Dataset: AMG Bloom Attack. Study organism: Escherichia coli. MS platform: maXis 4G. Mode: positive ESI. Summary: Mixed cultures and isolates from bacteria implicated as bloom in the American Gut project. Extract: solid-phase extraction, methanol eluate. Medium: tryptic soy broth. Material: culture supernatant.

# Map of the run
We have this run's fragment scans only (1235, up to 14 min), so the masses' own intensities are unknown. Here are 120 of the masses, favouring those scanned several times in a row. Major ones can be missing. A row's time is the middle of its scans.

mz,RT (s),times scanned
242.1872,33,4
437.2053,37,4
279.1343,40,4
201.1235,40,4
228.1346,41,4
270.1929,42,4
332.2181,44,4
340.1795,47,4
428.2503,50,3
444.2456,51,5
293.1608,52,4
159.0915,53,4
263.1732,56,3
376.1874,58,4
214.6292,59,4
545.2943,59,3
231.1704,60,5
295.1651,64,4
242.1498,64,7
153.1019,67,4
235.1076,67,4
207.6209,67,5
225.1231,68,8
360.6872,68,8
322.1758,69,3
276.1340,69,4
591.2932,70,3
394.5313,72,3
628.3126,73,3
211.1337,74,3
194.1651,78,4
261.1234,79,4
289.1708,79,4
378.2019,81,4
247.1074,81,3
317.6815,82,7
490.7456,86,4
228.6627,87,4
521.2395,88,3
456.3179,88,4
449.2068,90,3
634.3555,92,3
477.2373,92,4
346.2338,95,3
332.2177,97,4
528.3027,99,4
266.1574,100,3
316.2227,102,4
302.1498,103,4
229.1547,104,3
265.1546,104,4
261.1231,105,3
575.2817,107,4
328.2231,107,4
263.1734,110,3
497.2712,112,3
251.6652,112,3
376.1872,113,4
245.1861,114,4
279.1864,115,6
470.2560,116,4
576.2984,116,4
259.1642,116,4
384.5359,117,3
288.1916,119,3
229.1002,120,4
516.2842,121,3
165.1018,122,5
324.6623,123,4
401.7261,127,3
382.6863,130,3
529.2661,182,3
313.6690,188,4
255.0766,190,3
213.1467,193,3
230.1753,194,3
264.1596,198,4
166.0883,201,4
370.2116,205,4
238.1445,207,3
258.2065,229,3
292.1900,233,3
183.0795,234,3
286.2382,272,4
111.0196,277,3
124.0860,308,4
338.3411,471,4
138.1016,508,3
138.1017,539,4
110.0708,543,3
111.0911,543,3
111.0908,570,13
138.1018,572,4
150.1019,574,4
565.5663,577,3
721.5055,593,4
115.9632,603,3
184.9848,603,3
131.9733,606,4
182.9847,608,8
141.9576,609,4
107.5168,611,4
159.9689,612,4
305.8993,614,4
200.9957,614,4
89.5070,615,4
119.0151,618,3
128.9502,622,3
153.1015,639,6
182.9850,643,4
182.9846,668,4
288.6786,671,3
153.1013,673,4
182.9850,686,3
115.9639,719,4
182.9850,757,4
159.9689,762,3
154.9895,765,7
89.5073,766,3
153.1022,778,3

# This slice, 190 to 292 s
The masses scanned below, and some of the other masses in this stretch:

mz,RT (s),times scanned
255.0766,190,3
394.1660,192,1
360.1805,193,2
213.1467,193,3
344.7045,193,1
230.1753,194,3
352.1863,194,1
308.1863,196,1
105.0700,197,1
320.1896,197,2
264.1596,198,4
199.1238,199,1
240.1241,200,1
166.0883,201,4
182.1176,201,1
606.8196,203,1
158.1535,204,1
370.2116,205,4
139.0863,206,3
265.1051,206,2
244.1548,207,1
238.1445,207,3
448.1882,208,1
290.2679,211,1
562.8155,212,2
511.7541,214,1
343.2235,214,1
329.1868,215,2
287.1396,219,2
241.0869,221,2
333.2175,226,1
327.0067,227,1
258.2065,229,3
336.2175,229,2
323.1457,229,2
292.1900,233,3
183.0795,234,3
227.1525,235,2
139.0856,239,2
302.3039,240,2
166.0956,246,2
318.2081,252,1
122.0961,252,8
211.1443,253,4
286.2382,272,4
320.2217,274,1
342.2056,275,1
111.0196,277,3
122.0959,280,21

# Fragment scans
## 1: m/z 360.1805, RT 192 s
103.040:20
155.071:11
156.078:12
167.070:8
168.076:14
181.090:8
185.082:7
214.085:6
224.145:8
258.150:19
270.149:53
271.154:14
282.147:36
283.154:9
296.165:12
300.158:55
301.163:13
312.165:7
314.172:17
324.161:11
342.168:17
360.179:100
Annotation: C20H26NO5+; most likely C20H25NO5 as [M+H]+. No structure assigned. Confidence 0.94.
Peaks: 103.040 C4H7O3+; 155.071 C8H11O3+; 167.070 C9H11O3+ loss of C11H15NO2; 185.082 C9H13O4+ loss of C11H13NO; 214.085 C13H12NO2+ loss of C7H14O3; 224.145 C16H18N+ loss of C4H8O5; 258.150 C16H20NO2+ loss of C4H6O3; 270.149 C17H20NO2+ loss of C3H6O3; 282.147 C18H20NO2+ loss of C2H6O3; 283.154 C15H23O5+ loss of C5H3N; 296.165 C19H22NO2+ loss of CH2O2 + H2O; 300.158 C18H22NO3+ loss of C2H4O2; 314.172 C19H24NO3+ loss of CH2O2; 324.161 C20H22NO3+ loss of 2 H2O; 342.168 C20H24NO4+ loss of H2O; 360.179 C20H26NO5+ precursor

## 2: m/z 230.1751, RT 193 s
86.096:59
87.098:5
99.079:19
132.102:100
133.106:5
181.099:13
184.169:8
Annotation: C12H24NO3+; most likely C12H23NO3 as [M+H]+. No structure assigned. Confidence 0.99.
Peaks: 86.096 C5H12N+ loss of C7H12O3; 99.079 C6H11O+ loss of C6H13NO2; 132.102 C6H14NO2+ loss of C6H10O; 184.169 C11H22NO+ loss of CH2O2

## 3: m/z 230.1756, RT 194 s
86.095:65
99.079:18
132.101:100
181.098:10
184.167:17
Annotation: C12H24NO3+; most likely C12H23NO3 as [M+H]+. No structure assigned. Confidence 0.97.
Peaks: 86.095 C5H12N+ loss of C7H12O3; 99.079 C6H11O+ loss of C6H13NO2; 132.101 C6H14NO2+ loss of C6H10O; 184.167 C11H22NO+ loss of CH2O2

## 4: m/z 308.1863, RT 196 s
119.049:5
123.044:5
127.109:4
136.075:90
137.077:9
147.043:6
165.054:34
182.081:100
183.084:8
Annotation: Tentative: Tyr-C8:0 (C17H25NO4, [M+H]+), CCCCCCCC(=O)NC(Cc1ccc(O)cc1)C(=O)O, or a close isomer.
Peaks: 119.049 C8H7O+ loss of C9H19NO3; 123.044 C7H7O2+ loss of C10H19NO2; 136.075 C8H10NO+ loss of C9H16O3; 147.043 C9H7O2+ loss of C8H19NO2; 165.054 C9H9O3+ loss of C8H17NO; 182.081 C9H12NO3+ loss of C8H14O

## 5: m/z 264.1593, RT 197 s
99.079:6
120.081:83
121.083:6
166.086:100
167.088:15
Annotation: C15H21NO3, seen as [M+H]+. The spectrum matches Phe-C6:0, c1cccc(CC(NC(=O)CCCCC)C(=O)O)c1 (MSI level 2).
Peaks: 99.079 C6H11O+ loss of C9H11NO2; 120.081 C8H10N+ phenylalanine immonium; 166.086 C9H12NO2+ loss of C6H10O

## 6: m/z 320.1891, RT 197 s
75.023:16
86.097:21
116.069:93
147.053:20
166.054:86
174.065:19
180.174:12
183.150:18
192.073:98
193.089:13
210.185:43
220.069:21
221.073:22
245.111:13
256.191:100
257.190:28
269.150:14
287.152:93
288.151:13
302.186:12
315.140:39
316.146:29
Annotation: C15H30NO4S+; most likely C15H29NO4S as [M+H]+. No structure assigned. Confidence 0.91.
Ranked candidates for C15H29NO4S [M+H]+: 2-(decanoylamino)-4-methylsulfinylbutanoic acid, CCCCCCCCCC(=O)NC(CCS(C)=O)C(=O)O (in silico): 0.10; not listed: 0.90
Peaks: 86.097 C5H12N+; 116.069 C5H10NO2+; 166.054 C5H12NO3S+ loss of C10H18O; 180.174 C12H22N+ loss of C3H8O4S; 193.089 C8H17O3S+ loss of C7H13NO; 210.185 C13H24NO+ loss of C2H6O3S; 256.191 C14H26NO3+ loss of CH4OS

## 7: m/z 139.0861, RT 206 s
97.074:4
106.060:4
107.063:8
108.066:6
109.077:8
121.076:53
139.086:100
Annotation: C7H11N2O+; most likely C7H10N2O as [M+H]+. No structure assigned. Confidence 0.90.
Ranked candidates for C7H10N2O [M+H]+: 2-(3-methylpyrazin-2-yl)ethanol, Cc1nccnc1CCO: 0.23; 2-(6-methylpyrazin-2-yl)ethanol, Cc1cncc(CCO)n1: 0.21; 2-(5-methylpyrazin-2-yl)ethanol, Cc1cnc(CCO)cn1: 0.05; 3-(2-methyl-1H-imidazol-5-yl)prop-2-en-1-ol, Cc1ncc(C=CCO)[nH]1: 0.03; not listed: 0.48
Peaks: 109.077 C6H9N2+ loss of CH2O; 121.076 C7H9N2+ loss of H2O; 139.086 C7H11N2O+ precursor

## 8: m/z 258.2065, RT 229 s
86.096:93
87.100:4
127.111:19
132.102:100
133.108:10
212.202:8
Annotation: C14H28NO3+; most likely C14H27NO3 as [M+H]+. No structure assigned. Confidence 0.99.
Ranked candidates for C14H27NO3 [M+H]+: Leu-C8:0, CCCCCCCC(=O)NC(CC(C)C)C(=O)O: 0.14; 3-methyl-2-(octanoylamino)pentanoic acid, CCCCCCCC(=O)NC(C(=O)O)C(C)CC (in silico): 0.06; not listed: 0.80
Peaks: 86.096 C5H12N+ loss of C9H16O3; 127.111 C8H15O+ loss of C6H13NO2; 132.102 C6H14NO2+ loss of C8H14O; 212.202 C13H26NO+ loss of CH2O2

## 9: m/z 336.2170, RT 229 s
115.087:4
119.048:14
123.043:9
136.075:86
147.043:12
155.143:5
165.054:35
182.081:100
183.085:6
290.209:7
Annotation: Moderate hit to C10:0 N-Acyl Tyrosine, C(CCCCCCCC)C(=O)NC(Cc1ccc(O)cc1)C(=O)O; C19H29NO4 as [M+H]+. The formula is firmer than the structure.
Peaks: 119.048 C8H7O+; 123.043 C7H7O2+; 136.075 C8H10NO+; 147.043 C9H7O2+ loss of C10H23NO2; 155.143 C10H19O+ loss of C9H11NO3; 165.054 C9H9O3+ loss of C10H21NO; 182.081 C9H12NO3+ loss of C10H18O; 290.209 C18H28NO2+ loss of CH2O2

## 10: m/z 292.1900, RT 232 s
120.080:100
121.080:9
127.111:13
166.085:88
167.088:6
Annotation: [M+H]+, C17H25NO3, CCCCCCCC(=O)NC(Cc1ccccc1)C(=O)O, Phe-C8:0 [level 2].
Peaks: 120.080 C8H10N+ phenylalanine immonium; 127.111 C8H15O+ loss of C9H11NO2; 166.085 C9H12NO2+ loss of C8H14O

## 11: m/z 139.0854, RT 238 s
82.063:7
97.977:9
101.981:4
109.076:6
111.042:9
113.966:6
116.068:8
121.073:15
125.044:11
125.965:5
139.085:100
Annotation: Ion formula C7H11N2O+; adduct and structure open. This scan alone may not settle the call.

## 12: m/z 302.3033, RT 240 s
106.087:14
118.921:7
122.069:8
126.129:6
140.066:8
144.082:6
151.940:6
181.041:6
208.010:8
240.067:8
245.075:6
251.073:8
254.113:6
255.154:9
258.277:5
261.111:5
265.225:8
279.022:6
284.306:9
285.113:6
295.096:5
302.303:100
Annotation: Ion formula probably C18H40NO2+. This scan alone may not settle the call.

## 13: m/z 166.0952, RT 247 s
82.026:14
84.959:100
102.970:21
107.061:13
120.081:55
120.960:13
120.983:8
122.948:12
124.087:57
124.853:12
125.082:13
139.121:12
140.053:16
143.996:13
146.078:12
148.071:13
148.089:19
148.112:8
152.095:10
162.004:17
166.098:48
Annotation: Unknown.

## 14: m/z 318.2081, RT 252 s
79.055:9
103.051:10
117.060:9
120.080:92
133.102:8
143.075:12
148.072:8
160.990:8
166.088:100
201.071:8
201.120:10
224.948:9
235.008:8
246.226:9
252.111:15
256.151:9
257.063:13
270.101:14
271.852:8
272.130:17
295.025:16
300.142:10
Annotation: Ion formula C19H28NO3+; adduct and structure open. Much of the strong signal is not assigned to this ion.

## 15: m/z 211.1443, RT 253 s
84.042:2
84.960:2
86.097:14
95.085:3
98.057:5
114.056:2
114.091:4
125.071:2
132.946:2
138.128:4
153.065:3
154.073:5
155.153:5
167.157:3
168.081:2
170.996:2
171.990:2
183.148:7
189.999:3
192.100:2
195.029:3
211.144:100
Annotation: Tentatively Cyclo(proline-leucine), CC(C)CC1NC(=O)C2CCCN2C1=O or a related isomer (C11H18N2O2, [M+H]+). Confidence 0.58. Class: Carboxylic acids and derivatives.
Peaks: 86.097 C5H12N+ loss of C6H7NO2; 95.085 C7H11+ loss of C4H8N2O2; 114.056 C5H8NO2+ loss of C6H11N; 114.091 C6H12NO+ loss of C5H7NO; 125.071 C6H9N2O+ loss of C5H10O; 138.128 C9H16N+ loss of C2H3NO2; 153.065 C7H9N2O2+ loss of C4H10; 155.153 C9H19N2+ loss of C2O2; 183.148 C10H19N2O+ loss of CO; 211.144 C11H19N2O2+ precursor

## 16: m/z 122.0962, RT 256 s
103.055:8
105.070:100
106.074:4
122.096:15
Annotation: Ion formula C8H12N+; adduct and structure open. Confidence 1.00.
Peaks: 105.070 C8H9+ loss of NH3; 122.096 C8H12N+ precursor

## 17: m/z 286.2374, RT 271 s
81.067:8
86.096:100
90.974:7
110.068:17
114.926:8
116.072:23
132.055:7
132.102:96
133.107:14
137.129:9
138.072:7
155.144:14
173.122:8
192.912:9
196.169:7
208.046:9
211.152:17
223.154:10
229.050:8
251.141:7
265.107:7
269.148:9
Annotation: Tentatively Leu-C10:0, CCCCCCCCCC(=O)NC(CC(C)C)C(=O)O or a related isomer (C16H31NO3, [M+H]+). Confidence 0.58.
Ranked candidates for C16H31NO3 [M+H]+: Leu-C10:0, CCCCCCCCCC(=O)NC(CC(C)C)C(=O)O: 0.33; 2-(decanoylamino)hexanoic acid, CCCCCCCCCC(=O)NC(CCCC)C(=O)O: 0.11; 2-(decanoylamino)-3-methylpentanoic acid, CCCCCCCCCC(=O)NC(C(=O)O)C(C)CC (in silico): 0.05; not listed: 0.51
Peaks: 86.096 C5H12N+; 132.102 C6H14NO2+ loss of C10H18O; 196.169 C12H22NO+ loss of C4H10O2

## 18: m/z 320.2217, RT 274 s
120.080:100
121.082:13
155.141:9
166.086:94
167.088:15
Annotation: Putatively Phe-C10:0 (C19H29NO3, [M+H]+): CCCCCCCCCC(=O)NC(Cc1ccccc1)C(=O)O.
Peaks: 120.080 C8H10N+ phenylalanine immonium; 155.141 C10H19O+ loss of C9H11NO2; 166.086 C9H12NO2+ loss of C10H18O

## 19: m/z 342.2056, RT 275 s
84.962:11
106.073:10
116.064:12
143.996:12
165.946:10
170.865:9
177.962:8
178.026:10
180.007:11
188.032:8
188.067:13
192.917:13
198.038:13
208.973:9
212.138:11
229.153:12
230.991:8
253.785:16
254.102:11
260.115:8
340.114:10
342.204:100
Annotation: Appears at about the same time as scan 18, and together they fit one molecule, C19H29NO3, as [M+H]+ there and [M+Na]+ here. So this ion is probably C19H29NNaO3+.

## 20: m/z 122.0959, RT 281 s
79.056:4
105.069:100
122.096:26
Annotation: Ion formula C8H12N+; adduct and structure open. Confidence 1.00. Class: Benzene and substituted derivatives.
Peaks: 79.056 C6H7+ loss of C2H5N; 105.069 C8H9+ loss of NH3; 122.096 C8H12N+ precursor

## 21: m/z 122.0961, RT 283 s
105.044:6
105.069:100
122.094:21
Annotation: Ion formula C8H12N+; adduct and structure open. Confidence 1.00.
Peaks: 105.069 C8H9+ loss of NH3

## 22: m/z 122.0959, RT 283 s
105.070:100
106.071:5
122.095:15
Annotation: Ion formula C8H12N+; adduct and structure open. Confidence 1.00. Class: Benzene and substituted derivatives.
Peaks: 105.070 C8H9+ loss of NH3; 122.095 C8H12N+ precursor

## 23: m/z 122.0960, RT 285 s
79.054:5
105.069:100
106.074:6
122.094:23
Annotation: Ion formula C8H12N+; adduct and structure open. Confidence 1.00. Class: Benzene and substituted derivatives.
Peaks: 79.054 C6H7+ loss of C2H5N; 105.069 C8H9+ loss of NH3

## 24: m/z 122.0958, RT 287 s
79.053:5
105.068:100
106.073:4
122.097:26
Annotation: Ion formula C8H12N+; adduct and structure open. Confidence 1.00.
Peaks: 79.053 C6H7+ loss of C2H5N; 105.068 C8H9+ loss of NH3; 122.097 C8H12N+ precursor

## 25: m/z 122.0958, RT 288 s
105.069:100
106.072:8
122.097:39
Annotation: Ion formula C8H12N+; adduct and structure open. Confidence 0.98. Class: Benzene and substituted derivatives. This scan alone may not settle the call.
Peaks: 105.069 C8H9+ loss of NH3; 122.097 C8H12N+ precursor

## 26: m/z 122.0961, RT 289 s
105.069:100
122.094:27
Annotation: Ion formula C8H12N+; adduct and structure open. Confidence 1.00.
Peaks: 105.069 C8H9+ loss of NH3

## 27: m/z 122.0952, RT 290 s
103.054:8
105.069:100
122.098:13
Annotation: Ion formula C8H12N+; adduct and structure open. Confidence 0.92.
Peaks: 105.069 C8H9+ loss of NH3; 122.098 C8H12N+ precursor

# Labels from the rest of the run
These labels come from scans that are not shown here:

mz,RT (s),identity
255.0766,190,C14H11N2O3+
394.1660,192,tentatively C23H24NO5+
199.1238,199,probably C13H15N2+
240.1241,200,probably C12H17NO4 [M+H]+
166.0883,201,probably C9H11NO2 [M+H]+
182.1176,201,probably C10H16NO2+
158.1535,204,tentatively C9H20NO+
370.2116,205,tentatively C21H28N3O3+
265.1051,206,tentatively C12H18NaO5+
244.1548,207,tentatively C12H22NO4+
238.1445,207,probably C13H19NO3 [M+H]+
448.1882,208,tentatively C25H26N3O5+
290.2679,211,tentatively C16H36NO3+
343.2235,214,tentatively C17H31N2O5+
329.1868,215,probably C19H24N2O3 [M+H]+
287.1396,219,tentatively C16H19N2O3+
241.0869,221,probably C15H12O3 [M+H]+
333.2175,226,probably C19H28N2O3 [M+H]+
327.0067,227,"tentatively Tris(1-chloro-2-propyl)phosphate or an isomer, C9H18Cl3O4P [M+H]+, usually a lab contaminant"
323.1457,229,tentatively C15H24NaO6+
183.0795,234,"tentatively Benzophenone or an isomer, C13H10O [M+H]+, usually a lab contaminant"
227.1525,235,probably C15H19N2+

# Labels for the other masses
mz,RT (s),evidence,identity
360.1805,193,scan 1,probably C20H25NO5 [M+H]+
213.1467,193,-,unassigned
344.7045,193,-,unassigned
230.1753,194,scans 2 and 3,probably C12H23NO3 [M+H]+
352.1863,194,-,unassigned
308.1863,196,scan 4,"tentatively Tyr-C8:0 or an isomer, C17H25NO4 [M+H]+"
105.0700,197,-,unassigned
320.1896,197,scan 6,probably C15H29NO4S [M+H]+
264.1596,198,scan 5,"putatively Phe-C6:0, C15H21NO3 [M+H]+"
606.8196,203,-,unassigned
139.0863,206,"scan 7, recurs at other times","probably C7H10N2O [M+H]+ (perhaps background, or a peak's tail)"
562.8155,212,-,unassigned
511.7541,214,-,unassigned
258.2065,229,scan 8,probably C14H27NO3 [M+H]+
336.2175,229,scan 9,"tentatively C10:0 N-Acyl Tyrosine or an isomer, C19H29NO4 [M+H]+"
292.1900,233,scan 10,"putatively Phe-C8:0, C17H25NO3 [M+H]+"
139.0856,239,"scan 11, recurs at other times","probably C7H11N2O+ (perhaps background, or a peak's tail)"
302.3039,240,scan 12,tentatively C18H40NO2+
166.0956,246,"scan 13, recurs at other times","unassigned (perhaps background, or a peak's tail)"
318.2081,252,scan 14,probably C19H28NO3+ (the spectrum may be mixed)
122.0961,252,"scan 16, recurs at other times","C8H12N+ (perhaps background, or a peak's tail)"
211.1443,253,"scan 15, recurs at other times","tentatively Cyclo(proline-leucine) or an isomer, C11H18N2O2 [M+H]+ (perhaps background, or a peak's tail)"
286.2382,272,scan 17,"tentatively Leu-C10:0 or an isomer, C16H31NO3 [M+H]+"
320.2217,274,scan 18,"putatively Phe-C10:0, C19H29NO3 [M+H]+"
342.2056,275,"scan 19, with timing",probably [M+Na]+ of the molecule that gives 320.2217 (putatively Phe-C10:0)
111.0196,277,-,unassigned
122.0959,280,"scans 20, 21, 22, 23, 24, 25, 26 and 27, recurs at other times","C8H12N+ (perhaps background, or a peak's tail)"

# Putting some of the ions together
- At 274 s, 2 masses probably come from one molecule, putatively Phe-C10:0 (C19H29NO3): 320.2217 [M+H]+ and 342.2056 [M+Na]+.